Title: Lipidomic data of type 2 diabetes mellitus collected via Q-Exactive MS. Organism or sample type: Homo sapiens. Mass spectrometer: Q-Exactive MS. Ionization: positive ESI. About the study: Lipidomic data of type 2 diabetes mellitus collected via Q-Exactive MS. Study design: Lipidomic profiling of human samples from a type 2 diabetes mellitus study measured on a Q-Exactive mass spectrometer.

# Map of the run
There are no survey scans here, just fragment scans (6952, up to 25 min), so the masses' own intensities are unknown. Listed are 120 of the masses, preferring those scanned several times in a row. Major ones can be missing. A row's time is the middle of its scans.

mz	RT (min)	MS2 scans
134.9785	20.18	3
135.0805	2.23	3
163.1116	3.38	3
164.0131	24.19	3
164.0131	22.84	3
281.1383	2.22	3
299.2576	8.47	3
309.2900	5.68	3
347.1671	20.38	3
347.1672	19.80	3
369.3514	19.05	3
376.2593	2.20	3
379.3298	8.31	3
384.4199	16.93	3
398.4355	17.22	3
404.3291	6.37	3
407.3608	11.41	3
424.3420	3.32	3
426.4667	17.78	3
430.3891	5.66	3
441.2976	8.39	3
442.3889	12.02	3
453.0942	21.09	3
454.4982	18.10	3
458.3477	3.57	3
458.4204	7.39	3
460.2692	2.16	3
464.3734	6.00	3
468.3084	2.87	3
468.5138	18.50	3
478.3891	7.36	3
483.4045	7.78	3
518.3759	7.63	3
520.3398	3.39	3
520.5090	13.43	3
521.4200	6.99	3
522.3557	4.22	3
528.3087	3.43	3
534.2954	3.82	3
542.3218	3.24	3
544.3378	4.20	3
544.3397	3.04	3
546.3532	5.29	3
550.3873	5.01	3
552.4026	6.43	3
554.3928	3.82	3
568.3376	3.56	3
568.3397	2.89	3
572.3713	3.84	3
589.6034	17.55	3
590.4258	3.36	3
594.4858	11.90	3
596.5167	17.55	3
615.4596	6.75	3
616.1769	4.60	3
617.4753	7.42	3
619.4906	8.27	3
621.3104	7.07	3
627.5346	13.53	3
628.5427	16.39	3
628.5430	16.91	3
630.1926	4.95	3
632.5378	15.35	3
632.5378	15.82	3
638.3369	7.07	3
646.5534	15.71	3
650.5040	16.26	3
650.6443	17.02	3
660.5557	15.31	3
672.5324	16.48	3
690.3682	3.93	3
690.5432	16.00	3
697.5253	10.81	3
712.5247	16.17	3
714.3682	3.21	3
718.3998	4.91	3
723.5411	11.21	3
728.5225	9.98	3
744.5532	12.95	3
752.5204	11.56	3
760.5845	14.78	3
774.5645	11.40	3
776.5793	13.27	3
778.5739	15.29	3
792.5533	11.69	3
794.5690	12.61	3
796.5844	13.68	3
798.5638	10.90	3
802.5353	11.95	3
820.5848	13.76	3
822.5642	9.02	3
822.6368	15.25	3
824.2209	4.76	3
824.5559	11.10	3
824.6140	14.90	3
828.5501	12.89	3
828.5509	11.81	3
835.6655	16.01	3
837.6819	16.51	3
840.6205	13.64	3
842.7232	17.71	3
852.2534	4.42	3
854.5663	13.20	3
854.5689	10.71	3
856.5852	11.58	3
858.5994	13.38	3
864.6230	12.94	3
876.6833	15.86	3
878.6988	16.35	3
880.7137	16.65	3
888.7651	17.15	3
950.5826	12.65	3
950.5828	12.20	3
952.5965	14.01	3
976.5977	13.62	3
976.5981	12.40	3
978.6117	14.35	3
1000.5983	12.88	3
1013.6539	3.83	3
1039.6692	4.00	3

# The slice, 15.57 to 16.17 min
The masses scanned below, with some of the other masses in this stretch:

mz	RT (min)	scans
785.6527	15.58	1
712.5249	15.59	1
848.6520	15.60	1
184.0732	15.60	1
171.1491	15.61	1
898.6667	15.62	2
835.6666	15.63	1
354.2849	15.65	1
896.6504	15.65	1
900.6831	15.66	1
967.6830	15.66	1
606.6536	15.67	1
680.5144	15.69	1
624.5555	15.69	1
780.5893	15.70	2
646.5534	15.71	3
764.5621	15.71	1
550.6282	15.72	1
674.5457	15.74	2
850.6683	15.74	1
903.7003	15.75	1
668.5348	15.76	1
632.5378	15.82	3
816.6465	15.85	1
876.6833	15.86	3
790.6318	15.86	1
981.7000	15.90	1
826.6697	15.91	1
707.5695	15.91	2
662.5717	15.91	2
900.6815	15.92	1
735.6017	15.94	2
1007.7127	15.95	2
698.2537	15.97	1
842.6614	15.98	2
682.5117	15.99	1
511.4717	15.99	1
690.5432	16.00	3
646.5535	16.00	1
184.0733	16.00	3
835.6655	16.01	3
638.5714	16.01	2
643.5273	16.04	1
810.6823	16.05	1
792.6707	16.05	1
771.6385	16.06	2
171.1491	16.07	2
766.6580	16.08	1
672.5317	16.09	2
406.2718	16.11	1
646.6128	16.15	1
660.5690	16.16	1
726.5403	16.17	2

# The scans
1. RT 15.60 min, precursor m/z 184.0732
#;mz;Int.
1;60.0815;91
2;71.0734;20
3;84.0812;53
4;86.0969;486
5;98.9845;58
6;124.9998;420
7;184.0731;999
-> The ion is C5H15NO4P+. (p = 1.00).
Annotated peaks: 60.0815 C3H10N+ loss of C2H5O4P | 84.0812 C5H10N+ | 86.0969 C5H12N+ loss of H3PO4 | 98.9845 H4O4P+ loss of C5H11N | 124.9998 C2H6O4P+ loss of C3H9N | 184.0731 precursor

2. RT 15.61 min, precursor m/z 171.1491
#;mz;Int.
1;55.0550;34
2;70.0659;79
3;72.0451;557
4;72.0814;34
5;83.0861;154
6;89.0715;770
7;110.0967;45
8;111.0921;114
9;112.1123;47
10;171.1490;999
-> Likely formula C9H18N2O ([M+H]+, ion C9H19N2O+). (p = 0.92).
Structure candidates for C9H18N2O [M+H]+, most likely first: 3-Cyclohexyl-1,1-dimethylurea, CN(C)C(=O)NC1CCCCC1, p=0.28 | other, p=0.72
Annotated peaks: 55.0550 C4H7+ loss of C5H12N2O | 70.0659 C4H8N+ loss of C5H11NO | 72.0451 C3H6NO+ loss of C6H13N | 72.0814 C4H10N+ loss of C5H9NO | 83.0861 C6H11+ loss of C3H8N2O | 89.0715 C3H9N2O+ loss of C6H10 | 110.0967 C7H12N+ loss of C2H7NO | 111.0921 C6H11N2+ loss of C3H8O | 112.1123 C7H14N+ loss of C2H5NO | 171.1490 precursor

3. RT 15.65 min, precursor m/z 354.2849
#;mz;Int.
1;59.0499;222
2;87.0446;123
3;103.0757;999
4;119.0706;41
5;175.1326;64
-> Likely formula C17H36O6 ([M+NH4]+, ion C17H40NO6+). (p = 0.95). Class: Organooxygen compounds.
Structure candidates for C17H36O6 [M+NH4]+, most likely first: CCCCOCCOCCOCOCCOCCOCCCC, p=0.42 | other, p=0.58
Annotated peaks: 59.0499 C3H7O+ | 87.0446 C4H7O2+ | 103.0757 C5H11O2+ | 119.0706 C5H11O3+ | 175.1326 C9H19O3+

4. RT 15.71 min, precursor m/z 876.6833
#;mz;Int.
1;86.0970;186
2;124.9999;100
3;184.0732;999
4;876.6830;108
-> [M+H]+ of PC O-44:6, C52H94NO7P (rule-based lipid annotation).
Annotated peaks: 86.0970 C5H12N+ | 124.9999 C2H6O4P+ | 184.0732 C5H15NO4P+ | 876.6830 precursor

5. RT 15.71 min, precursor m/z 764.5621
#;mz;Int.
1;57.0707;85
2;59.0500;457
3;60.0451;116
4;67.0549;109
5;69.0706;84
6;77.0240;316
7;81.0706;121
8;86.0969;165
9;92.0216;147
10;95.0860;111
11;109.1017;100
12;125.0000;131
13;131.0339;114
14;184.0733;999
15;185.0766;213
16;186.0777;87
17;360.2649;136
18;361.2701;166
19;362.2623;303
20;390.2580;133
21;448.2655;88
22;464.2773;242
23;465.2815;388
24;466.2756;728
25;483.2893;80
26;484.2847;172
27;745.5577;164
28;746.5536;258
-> Lipid: PC O-36:6 (C44H78NO7P, [M+H]+). Only the total of carbons and double bonds is known.
Annotated peaks: 57.0707 C4H9+ | 59.0500 C3H7O+ | 60.0451 C2H6NO+ | 67.0549 C5H7+ | 69.0706 C5H9+ | 77.0240 C2H5O3+ | 81.0706 C6H9+ | 86.0969 C5H12N+ | 95.0860 C7H11+ | 109.1017 C8H13+ | 125.0000 C2H6O4P+ | 131.0339 C5H7O4+ | 184.0733 C5H15NO4P+ | 464.2773 C22H43NO7P+ | 483.2893 C26H44O6P+ | 484.2847 C25H43NO6P+

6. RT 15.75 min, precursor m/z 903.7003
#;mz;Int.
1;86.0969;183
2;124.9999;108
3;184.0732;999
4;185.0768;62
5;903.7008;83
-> A weak lead: PC O-46:7, C54H96NO7P, [M+H]+. What was isolated is the M+1 isotope of that ion. (p = 0.64)

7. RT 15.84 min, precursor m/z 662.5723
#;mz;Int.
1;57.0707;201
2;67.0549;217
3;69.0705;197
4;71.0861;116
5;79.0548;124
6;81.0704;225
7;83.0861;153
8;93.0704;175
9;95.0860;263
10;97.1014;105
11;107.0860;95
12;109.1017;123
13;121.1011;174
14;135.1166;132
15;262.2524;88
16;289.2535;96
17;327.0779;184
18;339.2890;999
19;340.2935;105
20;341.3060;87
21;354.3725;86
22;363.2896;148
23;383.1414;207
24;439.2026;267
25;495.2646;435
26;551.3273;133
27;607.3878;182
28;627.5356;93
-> Fragments are those of a diacylglycerol. Mass fits DG 18:1_20:3, C41H72O5, as [M+NH4]+.
Annotated peaks: 57.0707 C4H9+ | 67.0549 C5H7+ | 69.0705 C5H9+ | 71.0861 C5H11+ | 79.0548 C6H7+ | 81.0704 C6H9+ | 83.0861 C6H11+ | 93.0704 C7H9+ | 95.0860 C7H11+ | 97.1014 C7H13+ | 107.0860 C8H11+ | 109.1017 C8H13+ | 121.1011 C9H13+ | 135.1166 C10H15+ | 289.2535 C20H33O+ | 341.3060 C21H41O3+ | 363.2896 C23H39O3+ | 627.5356 C41H71O4+ loss of H2O + NH3

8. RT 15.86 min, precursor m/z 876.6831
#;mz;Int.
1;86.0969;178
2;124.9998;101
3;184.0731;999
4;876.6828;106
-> Level 3: PC O-44:6 | C52H94NO7P | [M+H]+.
Annotated peaks: 86.0969 C5H12N+ | 124.9998 C2H6O4P+ | 184.0731 C5H15NO4P+ | 876.6828 precursor

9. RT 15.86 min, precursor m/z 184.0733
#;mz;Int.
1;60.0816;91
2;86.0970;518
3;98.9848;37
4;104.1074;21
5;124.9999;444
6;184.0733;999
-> The ion is C5H15NO4P+. (p = 1.00).
Annotated peaks: 60.0816 C3H10N+ loss of C2H5O4P | 86.0970 C5H12N+ loss of H3PO4 | 98.9848 H4O4P+ loss of C5H11N | 104.1074 C5H14NO+ loss of HPO3 | 124.9999 C2H6O4P+ loss of C3H9N | 184.0733 precursor

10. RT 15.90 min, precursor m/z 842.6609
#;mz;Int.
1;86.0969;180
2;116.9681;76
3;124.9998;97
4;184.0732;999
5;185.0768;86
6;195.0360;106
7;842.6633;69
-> PC 40:2, C48H92NO8P, [M+H]+; phosphatidylcholine by its class-specific fragments.
Annotated peaks: 86.0969 C5H12N+ | 124.9998 C2H6O4P+ | 184.0732 C5H15NO4P+ | 842.6633 precursor

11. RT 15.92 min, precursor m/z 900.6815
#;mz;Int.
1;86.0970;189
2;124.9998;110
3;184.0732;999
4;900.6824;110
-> The ion is C54H95NO7P+. (p = 0.93). Class: Glycerophospholipids.
Annotated peaks: 86.0970 C5H12N+ | 124.9998 C2H6O4P+ | 184.0732 C5H15NO4P+ | 900.6824 precursor

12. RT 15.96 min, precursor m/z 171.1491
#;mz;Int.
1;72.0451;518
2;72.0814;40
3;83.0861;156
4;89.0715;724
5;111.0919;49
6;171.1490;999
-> Likely formula C9H18N2O ([M+H]+, ion C9H19N2O+). (p = 0.92).
Structure candidates for C9H18N2O [M+H]+, most likely first: 3-Cyclohexyl-1,1-dimethylurea, CN(C)C(=O)NC1CCCCC1, p=0.28 | other, p=0.72
Annotated peaks: 72.0451 C3H6NO+ loss of C6H13N | 72.0814 C4H10N+ loss of C5H9NO | 83.0861 C6H11+ loss of C3H8N2O | 89.0715 C3H9N2O+ loss of C6H10 | 111.0919 C6H11N2+ loss of C3H8O | 171.1490 precursor

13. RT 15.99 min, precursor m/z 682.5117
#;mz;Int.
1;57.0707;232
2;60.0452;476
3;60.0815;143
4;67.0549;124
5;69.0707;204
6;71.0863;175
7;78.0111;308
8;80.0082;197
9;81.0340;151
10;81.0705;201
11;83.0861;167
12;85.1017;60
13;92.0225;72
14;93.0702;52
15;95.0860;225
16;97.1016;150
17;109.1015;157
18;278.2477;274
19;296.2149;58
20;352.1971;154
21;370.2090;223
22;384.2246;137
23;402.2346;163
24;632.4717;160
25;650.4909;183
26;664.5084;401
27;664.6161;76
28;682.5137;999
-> By mass alone: 109.1015 C8H13+, 97.1016 C7H13+, 95.0860 C7H11+, 93.0702 C7H9+, 85.1017 C6H13+, 83.0861 C6H11+, 81.0705 C6H9+, 81.0340 C5H5O+, 71.0863 C5H11+, 69.0707 C5H9+, 67.0549 C5H7+, 60.0815 C3H10N+.

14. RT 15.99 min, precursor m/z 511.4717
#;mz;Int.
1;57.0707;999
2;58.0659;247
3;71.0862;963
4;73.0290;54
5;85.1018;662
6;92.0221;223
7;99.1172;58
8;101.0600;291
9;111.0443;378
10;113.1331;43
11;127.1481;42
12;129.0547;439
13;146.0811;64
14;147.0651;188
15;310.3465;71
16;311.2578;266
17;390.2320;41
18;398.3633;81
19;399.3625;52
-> The ion is C32H63O4+. (p = 0.99).
Annotated peaks: 57.0707 C4H9+ | 71.0862 C5H11+ | 73.0290 C3H5O2+ | 85.1018 C6H13+ | 99.1172 C7H15+ | 101.0600 C5H9O2+ | 111.0443 C6H7O2+ | 113.1331 C8H17+ | 127.1481 C9H19+ | 129.0547 C6H9O3+ | 147.0651 C6H11O4+

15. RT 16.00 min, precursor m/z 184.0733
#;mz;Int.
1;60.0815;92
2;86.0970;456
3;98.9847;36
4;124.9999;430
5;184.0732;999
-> The ion is C5H15NO4P+. (p = 1.00).
Annotated peaks: 60.0815 C3H10N+ loss of C2H5O4P | 86.0970 C5H12N+ loss of H3PO4 | 98.9847 H4O4P+ loss of C5H11N | 124.9999 C2H6O4P+ loss of C3H9N | 184.0732 precursor

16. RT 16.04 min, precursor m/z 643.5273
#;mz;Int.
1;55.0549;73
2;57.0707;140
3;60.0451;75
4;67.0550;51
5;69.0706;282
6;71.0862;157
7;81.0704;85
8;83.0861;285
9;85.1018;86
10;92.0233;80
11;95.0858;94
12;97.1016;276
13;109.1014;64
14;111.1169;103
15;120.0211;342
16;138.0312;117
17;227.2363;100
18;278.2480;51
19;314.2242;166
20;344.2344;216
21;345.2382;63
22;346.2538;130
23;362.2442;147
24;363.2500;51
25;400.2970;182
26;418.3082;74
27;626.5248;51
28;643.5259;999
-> Tentative composition C39H72NaO5+.
Annotated peaks: 55.0549 C4H7+ | 57.0707 C4H9+ | 67.0550 C5H7+ | 69.0706 C5H9+ | 71.0862 C5H11+ | 81.0704 C6H9+ | 83.0861 C6H11+ | 85.1018 C6H13+ | 95.0858 C7H11+ | 97.1016 C7H13+ | 109.1014 C8H13+ | 111.1169 C8H15+ | 120.0211 C7H4O2+• | 138.0312 C7H6O3+• | 314.2242 C21H30O2+• | 344.2344 C20H33NaO3+• | 400.2970 C24H41NaO3+• | 626.5248 C39H71NaO4+• | 643.5259 precursor

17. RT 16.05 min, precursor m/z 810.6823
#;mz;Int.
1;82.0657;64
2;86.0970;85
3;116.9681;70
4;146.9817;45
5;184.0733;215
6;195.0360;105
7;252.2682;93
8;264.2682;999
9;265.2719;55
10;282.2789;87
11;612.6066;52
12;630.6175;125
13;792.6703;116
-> Level 3: HexCer 18:1;O2/24:1 | C48H91NO8 | [M+H]+. Double-bond positions are not determined.
Annotated peaks: 82.0657 C5H8N+

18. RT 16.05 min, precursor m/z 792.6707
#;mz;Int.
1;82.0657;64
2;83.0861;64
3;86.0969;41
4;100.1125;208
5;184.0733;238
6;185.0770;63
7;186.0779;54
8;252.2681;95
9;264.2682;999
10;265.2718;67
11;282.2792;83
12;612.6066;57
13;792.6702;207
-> Comes out with scan 17, and together they fit one molecule, C48H91NO8, as [M+H]+ there and [M+H-H2O]+ here. So this ion is probably C48H90NO7+.

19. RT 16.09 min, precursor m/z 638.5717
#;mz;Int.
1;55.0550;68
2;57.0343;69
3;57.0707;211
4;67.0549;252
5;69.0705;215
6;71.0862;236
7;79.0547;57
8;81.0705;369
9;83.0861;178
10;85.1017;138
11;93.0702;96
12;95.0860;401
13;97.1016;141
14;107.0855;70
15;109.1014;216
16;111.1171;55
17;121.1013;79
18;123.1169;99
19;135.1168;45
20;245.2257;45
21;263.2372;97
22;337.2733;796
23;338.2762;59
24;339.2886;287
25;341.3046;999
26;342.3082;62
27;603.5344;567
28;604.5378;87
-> Fragments are those of a diacylglycerol. Mass fits DG 36:2, C39H72O5, as [M+NH4]+.
Annotated peaks: 55.0550 C4H7+ | 57.0343 C3H5O+ | 57.0707 C4H9+ | 67.0549 C5H7+ | 69.0705 C5H9+ | 71.0862 C5H11+ | 79.0547 C6H7+ | 81.0705 C6H9+ | 83.0861 C6H11+ | 85.1017 C6H13+ | 93.0702 C7H9+ | 95.0860 C7H11+ | 97.1016 C7H13+ | 107.0855 C8H11+ | 109.1014 C8H13+ | 111.1171 C8H15+ | 121.1013 C9H13+ | 123.1169 C9H15+ | 135.1168 C10H15+ | 263.2372 C18H31O+

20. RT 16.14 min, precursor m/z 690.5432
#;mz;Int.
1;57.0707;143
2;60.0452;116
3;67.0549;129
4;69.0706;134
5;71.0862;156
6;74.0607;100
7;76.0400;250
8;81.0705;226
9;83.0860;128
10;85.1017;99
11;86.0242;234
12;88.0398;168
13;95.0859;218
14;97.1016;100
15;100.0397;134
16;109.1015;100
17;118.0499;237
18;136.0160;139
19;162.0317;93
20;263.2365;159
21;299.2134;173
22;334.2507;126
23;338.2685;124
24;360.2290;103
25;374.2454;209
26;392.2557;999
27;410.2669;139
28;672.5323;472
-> By mass alone: 118.0499 C4H8NO3+, 109.1015 C8H13+, 100.0397 C4H6NO2+, 97.1016 C7H13+, 95.0859 C7H11+, 88.0398 C3H6NO2+, 86.0242 C3H4NO2+, 85.1017 C6H13+, 83.0860 C6H11+, 81.0705 C6H9+, 76.0400 C2H6NO2+, 74.0607 C3H8NO+, 71.0862 C5H11+, 69.0706 C5H9+, 67.0549 C5H7+.

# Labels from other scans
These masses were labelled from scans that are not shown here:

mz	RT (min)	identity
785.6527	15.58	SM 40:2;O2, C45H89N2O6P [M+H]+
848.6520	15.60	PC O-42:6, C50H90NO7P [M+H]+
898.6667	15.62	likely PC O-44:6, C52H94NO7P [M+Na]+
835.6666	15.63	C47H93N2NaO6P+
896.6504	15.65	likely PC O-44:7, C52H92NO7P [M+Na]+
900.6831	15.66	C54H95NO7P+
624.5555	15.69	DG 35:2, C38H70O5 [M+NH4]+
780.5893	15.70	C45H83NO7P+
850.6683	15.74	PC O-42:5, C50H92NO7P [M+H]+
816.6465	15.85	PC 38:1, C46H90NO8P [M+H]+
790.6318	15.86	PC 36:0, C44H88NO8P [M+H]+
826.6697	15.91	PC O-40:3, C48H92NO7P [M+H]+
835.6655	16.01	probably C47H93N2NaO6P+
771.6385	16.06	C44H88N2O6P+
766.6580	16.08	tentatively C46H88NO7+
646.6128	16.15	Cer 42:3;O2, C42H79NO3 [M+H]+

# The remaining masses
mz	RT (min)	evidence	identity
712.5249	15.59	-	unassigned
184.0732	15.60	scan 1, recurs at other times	C5H15NO4P+ (perhaps background, or a peak's tail)
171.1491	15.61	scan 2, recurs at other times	probably C9H18N2O [M+H]+ (perhaps background, or a peak's tail)
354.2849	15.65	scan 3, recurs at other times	probably C17H36O6 [M+NH4]+ (perhaps background, or a peak's tail)
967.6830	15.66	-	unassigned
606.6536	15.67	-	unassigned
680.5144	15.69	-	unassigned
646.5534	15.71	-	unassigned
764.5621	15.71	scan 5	PC O-36:6, C44H78NO7P [M+H]+
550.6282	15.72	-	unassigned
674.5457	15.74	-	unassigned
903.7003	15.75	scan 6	perhaps an isotope peak of C54H97NO7P+
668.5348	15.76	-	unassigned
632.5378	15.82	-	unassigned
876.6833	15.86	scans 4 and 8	PC O-44:6, C52H94NO7P [M+H]+
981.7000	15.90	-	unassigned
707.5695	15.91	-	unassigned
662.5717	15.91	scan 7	DG 18:1_20:3, C41H72O5 [M+NH4]+
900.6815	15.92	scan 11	C54H95NO7P+
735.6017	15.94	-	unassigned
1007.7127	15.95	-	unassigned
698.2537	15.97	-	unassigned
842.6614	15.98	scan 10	PC 40:2, C48H92NO8P [M+H]+
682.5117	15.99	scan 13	unassigned
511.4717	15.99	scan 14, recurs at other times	C32H63O4+ (perhaps background, or a peak's tail)
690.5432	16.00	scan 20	unassigned
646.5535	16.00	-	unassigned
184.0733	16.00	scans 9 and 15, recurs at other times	C5H15NO4P+ (perhaps background, or a peak's tail)
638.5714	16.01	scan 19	DG 36:2, C39H72O5 [M+NH4]+
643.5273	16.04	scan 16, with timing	probably [M+Na]+ of the molecule that gives 638.5714 (DG 36:2)
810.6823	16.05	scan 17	HexCer 18:1;O2/24:1, C48H91NO8 [M+H]+
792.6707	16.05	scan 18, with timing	probably [M+H-H2O]+ of the molecule that gives 810.6823 (HexCer 18:1;O2/24:1)
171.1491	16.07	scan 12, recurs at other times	probably C9H18N2O [M+H]+ (perhaps background, or a peak's tail)
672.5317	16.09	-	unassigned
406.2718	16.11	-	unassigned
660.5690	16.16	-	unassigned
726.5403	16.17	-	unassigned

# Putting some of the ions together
- At 16.01 min, 2 masses probably come from one molecule, DG 36:2 (C39H72O5): 638.5714 [M+NH4]+ and 643.5273 [M+Na]+.
- At 16.05 min, 2 masses probably come from one molecule, HexCer 18:1;O2/24:1 (C48H91NO8): 810.6823 [M+H]+ and 792.6707 [M+H-H2O]+.